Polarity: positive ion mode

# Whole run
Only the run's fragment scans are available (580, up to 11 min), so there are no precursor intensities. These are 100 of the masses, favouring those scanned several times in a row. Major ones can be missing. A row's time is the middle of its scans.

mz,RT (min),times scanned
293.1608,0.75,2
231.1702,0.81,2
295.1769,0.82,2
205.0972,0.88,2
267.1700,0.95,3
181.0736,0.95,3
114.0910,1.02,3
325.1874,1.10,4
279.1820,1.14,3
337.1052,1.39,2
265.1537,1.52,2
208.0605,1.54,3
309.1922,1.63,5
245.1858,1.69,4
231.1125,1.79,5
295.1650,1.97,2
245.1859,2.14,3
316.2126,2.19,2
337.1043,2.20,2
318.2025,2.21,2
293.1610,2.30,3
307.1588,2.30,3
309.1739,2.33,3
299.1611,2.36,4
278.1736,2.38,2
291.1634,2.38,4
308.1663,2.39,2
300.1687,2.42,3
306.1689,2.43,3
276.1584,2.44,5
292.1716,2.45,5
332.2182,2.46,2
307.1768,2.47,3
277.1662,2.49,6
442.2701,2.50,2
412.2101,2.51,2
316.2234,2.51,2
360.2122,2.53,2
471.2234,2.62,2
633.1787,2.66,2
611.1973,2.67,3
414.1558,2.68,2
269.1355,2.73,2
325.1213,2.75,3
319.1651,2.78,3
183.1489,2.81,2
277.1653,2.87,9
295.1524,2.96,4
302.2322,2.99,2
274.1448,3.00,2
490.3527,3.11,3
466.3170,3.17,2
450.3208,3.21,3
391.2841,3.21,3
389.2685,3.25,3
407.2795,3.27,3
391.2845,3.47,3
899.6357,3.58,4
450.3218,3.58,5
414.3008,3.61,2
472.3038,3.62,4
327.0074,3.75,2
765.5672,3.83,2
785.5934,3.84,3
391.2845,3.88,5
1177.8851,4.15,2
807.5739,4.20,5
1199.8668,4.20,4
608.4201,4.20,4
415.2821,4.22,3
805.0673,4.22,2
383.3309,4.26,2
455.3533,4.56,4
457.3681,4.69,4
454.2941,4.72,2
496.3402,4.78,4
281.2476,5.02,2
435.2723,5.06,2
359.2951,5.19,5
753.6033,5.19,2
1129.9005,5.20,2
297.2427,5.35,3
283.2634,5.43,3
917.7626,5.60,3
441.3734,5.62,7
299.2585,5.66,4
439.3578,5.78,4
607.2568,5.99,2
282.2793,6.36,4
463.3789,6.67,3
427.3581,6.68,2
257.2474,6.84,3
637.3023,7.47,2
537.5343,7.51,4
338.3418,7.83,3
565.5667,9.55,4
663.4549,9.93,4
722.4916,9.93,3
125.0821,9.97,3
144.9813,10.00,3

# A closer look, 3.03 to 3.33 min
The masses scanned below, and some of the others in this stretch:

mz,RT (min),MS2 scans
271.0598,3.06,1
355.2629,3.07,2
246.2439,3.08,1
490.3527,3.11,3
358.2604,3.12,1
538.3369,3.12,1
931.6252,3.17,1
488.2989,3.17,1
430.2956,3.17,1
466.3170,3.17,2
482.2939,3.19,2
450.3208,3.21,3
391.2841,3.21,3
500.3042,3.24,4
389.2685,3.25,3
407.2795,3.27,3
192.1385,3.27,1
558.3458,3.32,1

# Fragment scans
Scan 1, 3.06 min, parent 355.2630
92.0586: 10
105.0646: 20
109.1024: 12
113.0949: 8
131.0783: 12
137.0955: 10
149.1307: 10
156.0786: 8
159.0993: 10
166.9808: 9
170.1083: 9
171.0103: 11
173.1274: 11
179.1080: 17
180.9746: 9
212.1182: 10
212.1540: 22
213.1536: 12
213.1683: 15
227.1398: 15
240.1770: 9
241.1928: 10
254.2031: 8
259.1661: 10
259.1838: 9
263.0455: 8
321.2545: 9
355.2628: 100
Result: Best ion formula, uncertain: C24H35O2+. This scan alone may not settle the call.

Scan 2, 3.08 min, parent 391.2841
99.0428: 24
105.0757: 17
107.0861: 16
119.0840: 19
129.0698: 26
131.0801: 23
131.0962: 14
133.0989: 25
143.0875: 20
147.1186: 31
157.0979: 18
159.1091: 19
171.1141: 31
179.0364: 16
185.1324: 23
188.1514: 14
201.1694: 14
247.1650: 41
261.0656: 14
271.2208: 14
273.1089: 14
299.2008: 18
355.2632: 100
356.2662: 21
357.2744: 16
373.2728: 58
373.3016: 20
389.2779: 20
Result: Ion formula C24H39O4+; adduct and structure open. Some main peaks are unassigned, so the spectrum may be mixed.

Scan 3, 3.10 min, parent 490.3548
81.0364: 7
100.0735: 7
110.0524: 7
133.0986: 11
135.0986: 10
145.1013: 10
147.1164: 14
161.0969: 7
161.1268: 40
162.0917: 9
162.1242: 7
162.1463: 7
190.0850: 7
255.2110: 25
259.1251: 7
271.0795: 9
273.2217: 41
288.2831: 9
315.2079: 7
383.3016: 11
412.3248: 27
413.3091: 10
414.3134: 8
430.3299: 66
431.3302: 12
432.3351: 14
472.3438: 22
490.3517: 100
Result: Best ion formula, uncertain: C29H48NO5+. Confidence 0.80. Class: Steroids and steroid derivatives.
Annotated peaks:
  490.3517 precursor
  472.3438 C29H46NO4+ (loss of H2O)
  430.3299 C27H44NO3+ (loss of C2H4O2)
  414.3134 C27H42O3+•
  273.2217 C19H29O+
  255.2110 C19H27+
  190.0850 C11H12NO2+
  162.0917 C10H12NO+
  161.0969 C11H13O+
  147.1164 C11H15+
  145.1013 C11H13+

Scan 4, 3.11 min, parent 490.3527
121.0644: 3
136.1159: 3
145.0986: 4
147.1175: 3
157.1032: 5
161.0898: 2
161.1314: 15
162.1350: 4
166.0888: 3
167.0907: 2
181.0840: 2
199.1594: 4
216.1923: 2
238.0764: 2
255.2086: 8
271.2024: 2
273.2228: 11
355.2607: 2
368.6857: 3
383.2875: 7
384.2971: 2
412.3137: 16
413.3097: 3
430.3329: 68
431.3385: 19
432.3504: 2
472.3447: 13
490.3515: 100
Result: Ion C29H48NO5+, likely [M+H]+ of C29H47NO5; structure open. Confidence 0.82. Class: Steroids and steroid derivatives.
Candidates for C29H47NO5 [M+H]+, with the chance of each:
  0.12 CC(=O)OC1CC(CO)CNC12OC1CC3C4CCC5CC(O)CCC5(C)C4CCC3(C)C1C2C (in silico)
  0.06 CC(=O)OC1CCC2(C)C(CCC3C2CCC2(C)C3CC3OC4(NCC(CO)CC4O)C(C)C32)C1 (in silico)
  0.03 CC(=O)OC1CC2C3CCC4C(=O)C(O)CCC4(C)C3CCC2(C)C1C(C)C1NCC(C)CC1O
  0.79 other
Annotated peaks:
  490.3515 precursor
  472.3447 C29H46NO4+ (loss of H2O)
  430.3329 C27H44NO3+ (loss of C2H4O2)
  273.2228 C19H29O+
  161.1314 C12H17+
  147.1175 C11H15+
  121.0644 C8H9O+

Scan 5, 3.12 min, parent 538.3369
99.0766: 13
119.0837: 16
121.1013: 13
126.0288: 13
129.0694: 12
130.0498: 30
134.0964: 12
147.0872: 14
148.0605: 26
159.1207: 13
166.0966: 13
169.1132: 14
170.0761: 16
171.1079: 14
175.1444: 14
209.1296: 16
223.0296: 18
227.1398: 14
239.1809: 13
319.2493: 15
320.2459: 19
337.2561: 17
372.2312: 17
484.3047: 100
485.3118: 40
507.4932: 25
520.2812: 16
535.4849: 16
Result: Best ion formula, uncertain: C29H48NO8+.

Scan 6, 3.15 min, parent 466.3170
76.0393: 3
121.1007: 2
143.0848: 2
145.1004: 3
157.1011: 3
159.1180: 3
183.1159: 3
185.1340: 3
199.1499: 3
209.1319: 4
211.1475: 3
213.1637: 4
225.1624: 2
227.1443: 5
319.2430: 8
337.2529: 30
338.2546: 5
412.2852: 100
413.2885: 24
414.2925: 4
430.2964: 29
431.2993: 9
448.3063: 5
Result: Putatively glycocholic acid (C26H43NO6, [M+H]+): C1(O)CC2C(C(O)CC3CC(O)CCC32C)C2CCC(C(C)CCC(=O)NCC(=O)O)C12C. Belongs to Steroids and steroid derivatives.
Annotated peaks:
  448.3063 C26H42NO5+ (loss of H2O)
  430.2964 C26H40NO4+ (loss of 2 H2O)
  412.2852 C26H38NO3+ (loss of 3 H2O)
  337.2529 C24H33O+
  319.2430 C24H31+
  227.1443 C16H19O+
  225.1624 C17H21+
  213.1637 C16H21+
  211.1475 C16H19+
  209.1319 C16H17+
  183.1159 C14H15+
  157.1011 C12H13+

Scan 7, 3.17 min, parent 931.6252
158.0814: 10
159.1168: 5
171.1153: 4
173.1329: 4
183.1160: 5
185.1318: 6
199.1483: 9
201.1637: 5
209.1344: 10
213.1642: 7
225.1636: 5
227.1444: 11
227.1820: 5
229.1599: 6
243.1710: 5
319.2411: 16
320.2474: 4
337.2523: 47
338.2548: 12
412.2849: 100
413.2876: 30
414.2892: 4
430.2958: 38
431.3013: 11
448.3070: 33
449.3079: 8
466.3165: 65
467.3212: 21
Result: Comes out with scan 6, and together they fit one molecule, C26H43NO6, as [M+H]+ there and [2M+H]+ here. The ion is then C52H87N2O12+.
Annotated peaks:
  466.3165 C26H44NO6+
  448.3070 C26H42NO5+
  430.2958 C26H40NO4+
  412.2849 C26H38NO3+
  337.2523 C24H33O+
  319.2411 C24H31+
  243.1710 C12H23N2O3+
  229.1599 C16H21O+
  227.1444 C16H19O+
  225.1636 C17H21+
  213.1642 C16H21+
  201.1637 C15H21+
  199.1483 C15H19+
  185.1318 C14H17+
  183.1160 C14H15+
  173.1329 C13H17+
  159.1168 C12H15+
  158.0814 C7H12NO3+

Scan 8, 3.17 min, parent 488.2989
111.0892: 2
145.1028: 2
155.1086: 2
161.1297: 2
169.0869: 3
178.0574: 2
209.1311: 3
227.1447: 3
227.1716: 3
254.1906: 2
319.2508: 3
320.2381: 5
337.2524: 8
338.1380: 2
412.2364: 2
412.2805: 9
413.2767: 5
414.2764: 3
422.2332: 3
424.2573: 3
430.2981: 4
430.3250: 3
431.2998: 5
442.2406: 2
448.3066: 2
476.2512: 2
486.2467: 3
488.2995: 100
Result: Comes out with scan 6, and the two masses fit one molecule, C26H43NO6, as [M+H]+ there and [M+Na]+ here. [M+Na]+ of C26H43NO6; probably glycocholic acid, CC(CCC(=O)NCC(=O)O)C1CCC2C3C(O)CC4CC(O)CCC4(C)C3CC(O)C12C or a near isomer. Confidence 0.86. Class: Steroids and steroid derivatives. This ion alone may not settle the call.
Annotated peaks:
  488.2995 precursor
  448.3066 C26H42NO5+ (loss of HNaO)
  412.2805 C24H39NNaO3+ (loss of C2H4O3)
  337.2524 C24H33O+
  320.2381 C23H30N+
  319.2508 C20H33NO2+•
  254.1906 C18H24N+
  169.0869 C10H12NNa+•

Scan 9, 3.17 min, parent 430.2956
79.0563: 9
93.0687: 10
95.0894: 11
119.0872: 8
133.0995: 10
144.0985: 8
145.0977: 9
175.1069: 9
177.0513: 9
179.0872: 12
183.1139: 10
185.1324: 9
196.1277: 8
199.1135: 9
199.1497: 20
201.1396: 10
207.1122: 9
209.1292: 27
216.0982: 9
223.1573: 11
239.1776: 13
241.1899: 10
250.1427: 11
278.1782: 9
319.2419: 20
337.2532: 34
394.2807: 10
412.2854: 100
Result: Appears at about the same time as scan 6, and the two masses fit one molecule, C26H43NO6, as [M+H]+ there and [M+H-2H2O]+ here. So this ion is probably C26H40NO4+.
Annotated peaks:
  412.2854 C26H38NO3+ (loss of H2O)
  337.2532 C24H33O+ (loss of C2H7NO3)
  319.2419 C24H31+
  250.1427 C14H20NO3+
  239.1776 C18H23+
  223.1573 C13H21NO2+•
  185.1324 C14H17+
  93.0687 C7H9+

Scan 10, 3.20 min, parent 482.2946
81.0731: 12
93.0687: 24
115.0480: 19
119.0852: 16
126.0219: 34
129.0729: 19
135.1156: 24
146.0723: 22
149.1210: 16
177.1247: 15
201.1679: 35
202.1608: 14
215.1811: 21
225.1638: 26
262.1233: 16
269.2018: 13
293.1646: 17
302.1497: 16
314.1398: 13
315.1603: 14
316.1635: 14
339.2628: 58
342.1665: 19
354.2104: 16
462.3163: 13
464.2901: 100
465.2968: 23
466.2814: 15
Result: Low-mass fragments fit 119.0852 C9H11+.

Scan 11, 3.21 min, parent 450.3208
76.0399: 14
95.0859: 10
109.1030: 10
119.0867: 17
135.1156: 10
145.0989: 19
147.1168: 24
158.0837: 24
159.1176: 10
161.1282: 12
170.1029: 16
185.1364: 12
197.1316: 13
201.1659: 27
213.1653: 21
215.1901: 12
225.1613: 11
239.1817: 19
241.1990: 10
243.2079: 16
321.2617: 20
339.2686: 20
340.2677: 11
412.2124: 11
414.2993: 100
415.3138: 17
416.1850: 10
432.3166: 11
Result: Ion formula C26H44NO5+; adduct and structure open. This scan alone may not settle the call.

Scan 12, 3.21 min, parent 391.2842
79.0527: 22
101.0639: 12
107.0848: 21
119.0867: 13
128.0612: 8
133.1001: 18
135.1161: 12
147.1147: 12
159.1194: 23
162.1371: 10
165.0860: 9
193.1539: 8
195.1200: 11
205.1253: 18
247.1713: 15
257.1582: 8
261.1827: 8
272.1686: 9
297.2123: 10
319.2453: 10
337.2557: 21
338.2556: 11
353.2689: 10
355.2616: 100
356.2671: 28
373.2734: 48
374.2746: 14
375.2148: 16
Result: Best ion formula, uncertain: C24H39O4+. This scan alone may not settle the call.

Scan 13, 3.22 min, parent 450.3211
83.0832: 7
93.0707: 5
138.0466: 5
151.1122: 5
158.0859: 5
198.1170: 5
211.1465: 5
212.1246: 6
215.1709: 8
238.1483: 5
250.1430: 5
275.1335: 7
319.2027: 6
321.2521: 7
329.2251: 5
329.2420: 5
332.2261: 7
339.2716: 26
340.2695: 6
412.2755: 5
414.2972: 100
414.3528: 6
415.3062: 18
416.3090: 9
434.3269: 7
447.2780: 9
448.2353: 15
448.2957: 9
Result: [M+H]+ of C26H43NO5; best candidate, uncertain: glycodeoxycholic acid, CC(CCC(=O)NCC(=O)O)C1CCC2C3CCC4CC(O)CCC4(C)C3CC(O)C12C. Confidence 0.58. Class: Steroids and steroid derivatives.
Candidates for C26H43NO5 [M+H]+, with the chance of each:
  0.58 glycodeoxycholic acid, CC(CCC(=O)NCC(=O)O)C1CCC2C3CCC4CC(O)CCC4(C)C3CC(O)C12C
  0.04 Glycohyodeoxycholic acid, CC(CCC(=O)NCC(=O)O)C1CCC2C3CC(O)C4CC(O)CCC4(C)C3CCC12C
  0.38 other
Annotated peaks:
  415.3062 C26H41NO3+•
  414.2972 C26H40NO3+ (loss of 2 H2O)
  250.1430 C14H20NO3+
  211.1465 C16H19+
  151.1122 C10H15O+
  93.0707 C7H9+

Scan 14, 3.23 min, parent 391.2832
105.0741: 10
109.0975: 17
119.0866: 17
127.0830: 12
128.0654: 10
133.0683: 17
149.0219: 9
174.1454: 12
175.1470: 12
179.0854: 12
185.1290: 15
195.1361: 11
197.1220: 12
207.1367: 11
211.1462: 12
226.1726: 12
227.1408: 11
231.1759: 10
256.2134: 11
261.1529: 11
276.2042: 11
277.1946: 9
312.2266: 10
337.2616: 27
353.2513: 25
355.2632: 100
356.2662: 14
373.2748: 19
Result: Best ion formula, uncertain: C24H39O4+.

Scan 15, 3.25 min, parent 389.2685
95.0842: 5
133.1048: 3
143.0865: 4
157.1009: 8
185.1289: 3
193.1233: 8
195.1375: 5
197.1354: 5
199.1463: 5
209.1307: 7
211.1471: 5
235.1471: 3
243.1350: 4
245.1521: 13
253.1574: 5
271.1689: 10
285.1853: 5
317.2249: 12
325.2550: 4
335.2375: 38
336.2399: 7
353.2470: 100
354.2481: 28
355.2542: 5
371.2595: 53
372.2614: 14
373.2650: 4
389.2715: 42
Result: Ion formula C24H37O4+; adduct and structure open. Confidence 1.00. Class: Steroids and steroid derivatives.
Annotated peaks:
  389.2715 precursor
  371.2595 C24H35O3+ (loss of H2O)
  353.2470 C24H33O2+ (loss of 2 H2O)
  335.2375 C24H31O+ (loss of 3 H2O)
  317.2249 C24H29+
  285.1853 C19H25O2+
  271.1689 C18H23O2+
  245.1521 C16H21O2+
  211.1471 C16H19+
  195.1375 C12H19O2+
  193.1233 C12H17O2+
  157.1009 C12H13+

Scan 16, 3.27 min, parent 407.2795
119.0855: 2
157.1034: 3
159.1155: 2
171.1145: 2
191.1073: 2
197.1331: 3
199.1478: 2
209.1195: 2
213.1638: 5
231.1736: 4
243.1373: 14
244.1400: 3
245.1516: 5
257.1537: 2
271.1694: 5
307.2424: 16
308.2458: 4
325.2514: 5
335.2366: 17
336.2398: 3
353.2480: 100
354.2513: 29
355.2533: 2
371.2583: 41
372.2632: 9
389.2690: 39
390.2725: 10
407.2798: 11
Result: Level 3: C24H38O5 | [M+H]+ | 3-alpha-7-beta-12-keto or isomer | C1C(=O)C2(C)C(C(C)CCC(=O)O)CCC2C2C(O)CC3CC(O)CCC3(C)C12 Ambiguous: 7-Ketodeoxycholic acid (CC(CCC(=O)O)C1CCC2C3C(=O)CC4CC(O)CCC4(C)C3CC(O)C12C) fits too. Class: Lipids and lipid-like molecules / Steroids and steroid derivatives.
Annotated peaks:
  407.2798 precursor
  389.2690 C24H37O4+ (loss of H2O)
  371.2583 C24H35O3+ (loss of 2 H2O)
  353.2480 C24H33O2+ (loss of 3 H2O)
  335.2366 C24H31O+
  325.2514 C23H33O+
  307.2424 C23H31+
  231.1736 C16H23O+
  213.1638 C16H21+
  199.1478 C15H19+
  197.1331 C15H17+
  191.1073 C12H15O2+
  119.0855 C9H11+

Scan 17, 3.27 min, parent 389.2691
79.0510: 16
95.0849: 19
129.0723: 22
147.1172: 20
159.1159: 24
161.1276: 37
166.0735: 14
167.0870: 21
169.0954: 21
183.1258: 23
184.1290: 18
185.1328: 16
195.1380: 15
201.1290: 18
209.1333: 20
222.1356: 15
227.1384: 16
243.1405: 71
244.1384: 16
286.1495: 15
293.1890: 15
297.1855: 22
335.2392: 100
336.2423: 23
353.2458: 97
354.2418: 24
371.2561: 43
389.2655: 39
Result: Elutes with scan 16, and together they fit one molecule, C24H38O5, as [M+H]+ there and [M+H-H2O]+ here. So this ion is probably C24H37O4+.

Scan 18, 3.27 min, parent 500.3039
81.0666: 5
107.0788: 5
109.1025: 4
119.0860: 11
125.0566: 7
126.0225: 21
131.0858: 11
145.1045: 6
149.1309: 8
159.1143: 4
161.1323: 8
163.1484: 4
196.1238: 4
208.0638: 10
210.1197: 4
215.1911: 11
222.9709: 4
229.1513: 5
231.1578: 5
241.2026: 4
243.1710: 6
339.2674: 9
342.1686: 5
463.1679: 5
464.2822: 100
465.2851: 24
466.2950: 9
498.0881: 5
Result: Tentatively Taurodeoxycholic acid, CC(CCC(=O)NCCS(=O)(=O)O)C1CCC2C3CCC4CC(O)CCC4(C)C3CC(O)C12C or a related isomer (C26H45NO6S, [M+H]+). Confidence 0.52. Class: Steroids and steroid derivatives.
Candidates for C26H45NO6S [M+H]+, with the chance of each:
  0.28 Taurodeoxycholic acid, CC(CCC(=O)NCCS(=O)(=O)O)C1CCC2C3CCC4CC(O)CCC4(C)C3CC(O)C12C
  0.04 CC(CCC(=O)NCCS(=O)(=O)O)C1CCC2C1C(C)CC1C2C(O)CC2CC(O)CCC21C
  0.04 CC(CCC(=O)NCCS(=O)(=O)O)C1CCC2C3C(O)CC4C(O)CCCC4(C)C3CCC12C
  0.64 other
Annotated peaks:
  464.2822 C26H42NO4S+ (loss of 2 H2O)
  339.2674 C24H35O+
  231.1578 C12H23O4+
  208.0638 C7H14NO4S+
  163.1484 C12H19+
  161.1323 C12H17+
  145.1045 C8H17S+
  131.0858 C10H11+
  126.0225 C2H8NO3S+
  119.0860 C9H11+

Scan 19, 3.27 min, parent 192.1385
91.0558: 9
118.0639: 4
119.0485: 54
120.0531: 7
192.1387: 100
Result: Ion formula C12H18NO+; adduct and structure open. Confidence 1.00. Class: Benzene and substituted derivatives.
Annotated peaks:
  192.1387 precursor
  119.0485 C8H7O+ (loss of C4H11N)
  118.0639 C8H8N+ (loss of C4H10O)

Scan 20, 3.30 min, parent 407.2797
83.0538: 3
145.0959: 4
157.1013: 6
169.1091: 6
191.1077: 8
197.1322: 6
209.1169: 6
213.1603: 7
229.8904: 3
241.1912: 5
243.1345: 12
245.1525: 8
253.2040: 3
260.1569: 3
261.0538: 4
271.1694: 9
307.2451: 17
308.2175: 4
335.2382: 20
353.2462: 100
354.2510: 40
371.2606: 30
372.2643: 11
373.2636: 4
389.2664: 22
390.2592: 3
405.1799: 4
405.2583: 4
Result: [M+H]+ of C24H38O5; best candidate, uncertain: 3-alpha-7-beta-12-keto, CC(CCC(=O)O)C1CCC2C3C(O)CC4CC(O)CCC4(C)C3CC(=O)C12C. Confidence 0.59. Class: Steroids and steroid derivatives.
Candidates for C24H38O5 [M+H]+, with the chance of each:
  0.59 3-alpha-7-beta-12-keto, CC(CCC(=O)O)C1CCC2C3C(O)CC4CC(O)CCC4(C)C3CC(=O)C12C
  0.04 3alpha,12beta-Dihydroxy-11-oxo-5beta-cholan-24-oic Acid, CC(CCC(=O)O)C1CCC2C3CCC4CC(O)CCC4(C)C3C(=O)C(O)C12C
  0.03 3alpha,9alpha-Dihydroxy-11-oxo-5beta-cholan-24-oic Acid, CC(CCC(=O)O)C1CCC2C3CCC4CC(O)CCC4(C)C3(O)C(=O)CC12C
  0.03 CC(CCC(=O)O)C1CCC2C3C(O)C(=O)C4CC(O)CCC4(C)C3CCC12C
  0.31 other
Annotated peaks:
  389.2664 C24H37O4+ (loss of H2O)
  353.2462 C24H33O2+ (loss of 3 H2O)
  335.2382 C24H31O+
  245.1525 C16H21O2+
  209.1169 C12H17O3+
  197.1322 C15H17+
  191.1077 C12H15O2+
  157.1013 C12H13+

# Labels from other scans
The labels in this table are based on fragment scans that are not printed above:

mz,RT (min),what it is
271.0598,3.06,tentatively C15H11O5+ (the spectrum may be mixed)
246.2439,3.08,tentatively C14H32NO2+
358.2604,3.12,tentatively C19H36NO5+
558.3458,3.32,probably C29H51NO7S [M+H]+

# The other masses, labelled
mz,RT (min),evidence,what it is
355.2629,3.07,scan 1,tentatively C24H35O2+
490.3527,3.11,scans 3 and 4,probably C29H47NO5 [M+H]+
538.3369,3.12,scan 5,tentatively C29H48NO8+
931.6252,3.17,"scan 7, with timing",probably [2M+H]+ of the molecule that gives 466.3170 (putatively glycocholic acid)
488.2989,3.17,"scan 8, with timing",probably [M+Na]+ of the molecule that gives 466.3170 (putatively glycocholic acid)
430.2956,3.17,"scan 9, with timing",probably [M+H-2H2O]+ of the molecule that gives 466.3170 (putatively glycocholic acid)
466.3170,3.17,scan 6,"putatively glycocholic acid, C26H43NO6 [M+H]+"
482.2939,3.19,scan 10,unknown
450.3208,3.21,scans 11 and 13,"tentatively glycodeoxycholic acid, C26H43NO5 [M+H]+"
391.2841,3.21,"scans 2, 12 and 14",probably C24H39O4+ (the spectrum may be mixed)
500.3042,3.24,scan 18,"tentatively Taurodeoxycholic acid or an isomer, C26H45NO6S [M+H]+"
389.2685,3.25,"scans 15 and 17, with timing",probably [M+H-H2O]+ of the molecule that gives 407.2795 (tentatively 3-alpha-7-beta-12-keto or an isomer)
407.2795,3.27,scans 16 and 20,"tentatively 3-alpha-7-beta-12-keto or an isomer, C24H38O5 [M+H]+"
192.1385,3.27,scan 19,C12H18NO+

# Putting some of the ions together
- At 3.17 min, 4 masses probably come from one molecule, putatively glycocholic acid (C26H43NO6): 466.3170 [M+H]+, 488.2989 [M+Na]+, 430.2956 [M+H-2H2O]+ and 931.6252 [2M+H]+.
- At 3.27 min, 2 masses probably come from one molecule, tentatively 3-alpha-7-beta-12-keto or an isomer (C24H38O5): 407.2795 [M+H]+ and 389.2685 [M+H-H2O]+.